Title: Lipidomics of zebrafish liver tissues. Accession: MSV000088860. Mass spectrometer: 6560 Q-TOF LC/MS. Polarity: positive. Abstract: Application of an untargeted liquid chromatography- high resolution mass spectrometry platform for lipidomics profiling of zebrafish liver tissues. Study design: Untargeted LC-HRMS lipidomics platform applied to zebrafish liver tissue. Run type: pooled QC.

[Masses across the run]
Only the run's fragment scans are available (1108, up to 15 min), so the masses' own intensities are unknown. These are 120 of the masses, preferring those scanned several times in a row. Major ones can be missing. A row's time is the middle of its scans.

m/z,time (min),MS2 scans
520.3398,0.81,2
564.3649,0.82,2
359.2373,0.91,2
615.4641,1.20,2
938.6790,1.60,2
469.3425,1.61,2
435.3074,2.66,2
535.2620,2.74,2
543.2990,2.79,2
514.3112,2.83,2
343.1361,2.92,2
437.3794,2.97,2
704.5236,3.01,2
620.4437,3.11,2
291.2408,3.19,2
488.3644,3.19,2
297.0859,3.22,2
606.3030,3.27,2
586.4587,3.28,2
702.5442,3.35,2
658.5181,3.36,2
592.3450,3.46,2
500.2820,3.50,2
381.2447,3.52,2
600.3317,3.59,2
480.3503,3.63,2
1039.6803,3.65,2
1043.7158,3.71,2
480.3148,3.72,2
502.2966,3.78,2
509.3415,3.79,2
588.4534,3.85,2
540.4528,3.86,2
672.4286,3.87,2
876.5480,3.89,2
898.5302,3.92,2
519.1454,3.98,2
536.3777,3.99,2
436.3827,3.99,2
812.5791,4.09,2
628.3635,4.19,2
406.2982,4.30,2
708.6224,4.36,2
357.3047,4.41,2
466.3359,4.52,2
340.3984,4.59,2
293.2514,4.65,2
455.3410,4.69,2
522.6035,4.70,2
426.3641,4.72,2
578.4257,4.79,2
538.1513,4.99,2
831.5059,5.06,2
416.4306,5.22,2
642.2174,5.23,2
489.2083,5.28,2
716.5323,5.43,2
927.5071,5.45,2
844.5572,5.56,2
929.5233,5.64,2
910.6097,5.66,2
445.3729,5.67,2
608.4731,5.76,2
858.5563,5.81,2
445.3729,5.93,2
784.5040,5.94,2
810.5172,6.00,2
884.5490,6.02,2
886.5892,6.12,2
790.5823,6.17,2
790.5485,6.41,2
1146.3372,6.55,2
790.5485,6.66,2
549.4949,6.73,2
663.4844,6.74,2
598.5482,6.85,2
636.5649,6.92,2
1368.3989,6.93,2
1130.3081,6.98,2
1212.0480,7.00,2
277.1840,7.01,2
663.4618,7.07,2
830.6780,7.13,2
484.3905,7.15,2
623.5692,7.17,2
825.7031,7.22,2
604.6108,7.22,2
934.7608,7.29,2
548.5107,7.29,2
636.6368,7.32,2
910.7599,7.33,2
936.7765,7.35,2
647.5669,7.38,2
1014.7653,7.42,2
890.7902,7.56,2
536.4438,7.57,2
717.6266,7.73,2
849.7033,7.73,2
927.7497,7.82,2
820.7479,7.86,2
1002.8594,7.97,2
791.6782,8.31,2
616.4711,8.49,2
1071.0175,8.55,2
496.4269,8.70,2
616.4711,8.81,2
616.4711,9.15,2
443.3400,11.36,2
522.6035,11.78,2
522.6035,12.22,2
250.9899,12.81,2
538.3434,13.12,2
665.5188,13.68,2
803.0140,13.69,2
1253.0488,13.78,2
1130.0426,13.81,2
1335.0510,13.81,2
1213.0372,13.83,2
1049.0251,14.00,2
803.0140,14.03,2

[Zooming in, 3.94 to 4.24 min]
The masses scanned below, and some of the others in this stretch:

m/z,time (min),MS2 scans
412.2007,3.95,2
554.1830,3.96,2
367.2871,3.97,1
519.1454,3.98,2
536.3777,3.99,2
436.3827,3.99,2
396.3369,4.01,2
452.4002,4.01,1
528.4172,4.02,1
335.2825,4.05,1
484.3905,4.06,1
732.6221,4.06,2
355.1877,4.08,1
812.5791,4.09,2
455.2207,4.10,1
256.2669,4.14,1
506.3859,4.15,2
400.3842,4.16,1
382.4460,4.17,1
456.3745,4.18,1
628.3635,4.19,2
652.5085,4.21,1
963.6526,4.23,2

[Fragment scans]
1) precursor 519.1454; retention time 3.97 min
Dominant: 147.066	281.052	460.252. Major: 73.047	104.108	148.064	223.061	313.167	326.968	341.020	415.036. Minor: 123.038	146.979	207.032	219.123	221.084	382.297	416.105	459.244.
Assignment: Likely siloxane background ion. Confidence 0.95.

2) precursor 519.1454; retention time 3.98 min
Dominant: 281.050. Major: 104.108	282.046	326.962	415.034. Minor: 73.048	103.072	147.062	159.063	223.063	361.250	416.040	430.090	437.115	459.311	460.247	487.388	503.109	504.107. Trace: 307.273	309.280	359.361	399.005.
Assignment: Likely siloxane background ion. A better scan would help confirm this. Confidence 0.93.

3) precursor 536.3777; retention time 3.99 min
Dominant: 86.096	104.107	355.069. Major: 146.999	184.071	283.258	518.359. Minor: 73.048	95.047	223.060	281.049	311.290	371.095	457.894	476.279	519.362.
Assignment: Assigned product ions: 518.359 C27H53NO6P+, 104.107 C5H14NO+, 86.096 C5H12N+. Ion formula probably C27H55NO7P+.

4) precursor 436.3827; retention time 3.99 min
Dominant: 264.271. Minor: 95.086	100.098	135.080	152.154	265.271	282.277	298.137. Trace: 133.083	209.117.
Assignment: Ion formula probably C27H50NO3+. A better scan would help confirm this. Much of the strong signal is not assigned to this ion.

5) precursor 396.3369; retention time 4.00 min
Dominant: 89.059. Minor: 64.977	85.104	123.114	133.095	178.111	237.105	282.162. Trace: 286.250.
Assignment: [M+NH4]+ of C20H42O6; a weak lead is 2-[2-[2-[2-(2-decoxyethoxy)ethoxy]ethoxy]ethoxy]ethanol, CCCCCCCCCCOCCOCCOCCOCCOCCO or something close to it. Confidence 0.52. Likely class: Organooxygen compounds. A better scan would help confirm this.

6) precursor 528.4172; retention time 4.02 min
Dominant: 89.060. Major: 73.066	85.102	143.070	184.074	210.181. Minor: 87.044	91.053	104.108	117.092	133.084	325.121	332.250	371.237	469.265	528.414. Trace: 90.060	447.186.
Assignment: [M+NH4]+ of C26H54O9; a weak lead is CCCCCCCCCCOCCOCCOCCOCCOCCOCCOCCOCCO or something close to it. A better scan would help confirm this. Confidence 0.54.

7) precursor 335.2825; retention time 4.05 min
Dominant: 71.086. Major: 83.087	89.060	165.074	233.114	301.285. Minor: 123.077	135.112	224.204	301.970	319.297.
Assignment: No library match. No confident formula. By mass alone: 135.112 C5H15N2O2+, 89.060 C4H9O2+, 83.087 C6H11+, 71.086 C5H11+. Possible markers: 89.060 (polyethylene glycol unit).

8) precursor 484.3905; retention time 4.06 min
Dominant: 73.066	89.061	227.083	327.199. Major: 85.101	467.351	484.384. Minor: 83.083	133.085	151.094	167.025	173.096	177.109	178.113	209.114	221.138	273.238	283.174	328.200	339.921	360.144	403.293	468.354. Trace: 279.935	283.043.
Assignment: Ion formula probably C24H54NO8+. A better scan would help confirm this.

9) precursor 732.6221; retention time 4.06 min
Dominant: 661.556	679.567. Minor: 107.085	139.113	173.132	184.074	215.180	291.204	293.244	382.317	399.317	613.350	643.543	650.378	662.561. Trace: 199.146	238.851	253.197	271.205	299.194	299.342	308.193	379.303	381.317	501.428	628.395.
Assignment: Ion formula probably C45H82NO6+. A better scan would help confirm this. Confidence 0.73.

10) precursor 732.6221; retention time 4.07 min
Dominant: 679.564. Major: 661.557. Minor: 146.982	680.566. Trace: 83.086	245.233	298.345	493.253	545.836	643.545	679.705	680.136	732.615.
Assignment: Ion formula probably C45H82NO6+. A better scan would help confirm this. Confidence 0.73.

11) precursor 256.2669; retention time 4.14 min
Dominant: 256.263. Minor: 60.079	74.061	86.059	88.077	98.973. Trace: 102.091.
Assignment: Ion formula C16H34NO+; adduct and structure open. A better scan would help confirm this.

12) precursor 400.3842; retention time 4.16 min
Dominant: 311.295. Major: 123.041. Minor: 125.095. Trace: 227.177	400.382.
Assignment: Ion formula probably C24H50NO3+. A better scan would help confirm this. Confidence 0.73.

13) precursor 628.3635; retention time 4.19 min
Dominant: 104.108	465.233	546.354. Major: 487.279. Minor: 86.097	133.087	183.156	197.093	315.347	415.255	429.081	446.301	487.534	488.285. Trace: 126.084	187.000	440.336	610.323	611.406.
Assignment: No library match. No confident formula. By mass alone: 104.108 C5H14NO+, 86.097 C5H12N+. Possible markers: 104.108 (choline).

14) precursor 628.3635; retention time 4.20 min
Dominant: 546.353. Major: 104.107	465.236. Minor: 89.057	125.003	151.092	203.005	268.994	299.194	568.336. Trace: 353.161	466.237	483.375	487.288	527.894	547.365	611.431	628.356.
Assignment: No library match. No confident formula. Losses from the precursor: C2H4O2 to 568.336. By mass alone: 104.107 C5H14NO+. Possible markers: 104.107 (choline).

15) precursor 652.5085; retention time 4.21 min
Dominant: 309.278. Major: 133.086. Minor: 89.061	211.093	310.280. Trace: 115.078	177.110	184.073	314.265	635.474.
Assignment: [M+NH4]+ of C34H66O10; a weak lead is CCCCCCCCC=CCCCCCCCC(=O)OCCOCCOCCOCCOCCOCCOCCOCCO or something close to it. Confidence 0.57.

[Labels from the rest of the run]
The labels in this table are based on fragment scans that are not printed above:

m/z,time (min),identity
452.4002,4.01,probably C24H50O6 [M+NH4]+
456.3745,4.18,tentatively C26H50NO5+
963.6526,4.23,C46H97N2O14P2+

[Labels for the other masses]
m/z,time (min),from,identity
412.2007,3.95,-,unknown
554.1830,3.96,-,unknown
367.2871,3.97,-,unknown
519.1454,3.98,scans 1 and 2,probably a siloxane background ion
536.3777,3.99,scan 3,tentatively C27H55NO7P+
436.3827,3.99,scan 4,tentatively C27H50NO3+ (the spectrum may be mixed)
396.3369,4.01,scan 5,"tentatively 2-[2-[2-[2-(2-decoxyethoxy)ethoxy]ethoxy]ethoxy]ethanol or an isomer, C20H42O6 [M+NH4]+, usually a lab contaminant"
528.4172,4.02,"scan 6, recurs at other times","tentatively CCCCCCCCCCOCCOCCOCCOCCOCCOCCOCCOCCO or an isomer, C26H54O9 [M+NH4]+, usually a lab contaminant (perhaps background, or a peak's tail)"
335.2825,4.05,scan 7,unknown
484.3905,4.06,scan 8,tentatively C24H54NO8+
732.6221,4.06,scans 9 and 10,tentatively C45H82NO6+
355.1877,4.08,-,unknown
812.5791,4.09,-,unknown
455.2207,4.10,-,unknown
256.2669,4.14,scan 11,probably C16H34NO+
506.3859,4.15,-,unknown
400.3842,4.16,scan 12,tentatively C24H50NO3+
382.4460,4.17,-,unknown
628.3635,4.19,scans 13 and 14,unknown
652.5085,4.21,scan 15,"tentatively CCCCCCCCC=CCCCCCCCC(=O)OCCOCCOCCOCCOCCOCCOCCOCCO or an isomer, C34H66O10 [M+NH4]+, usually a lab contaminant"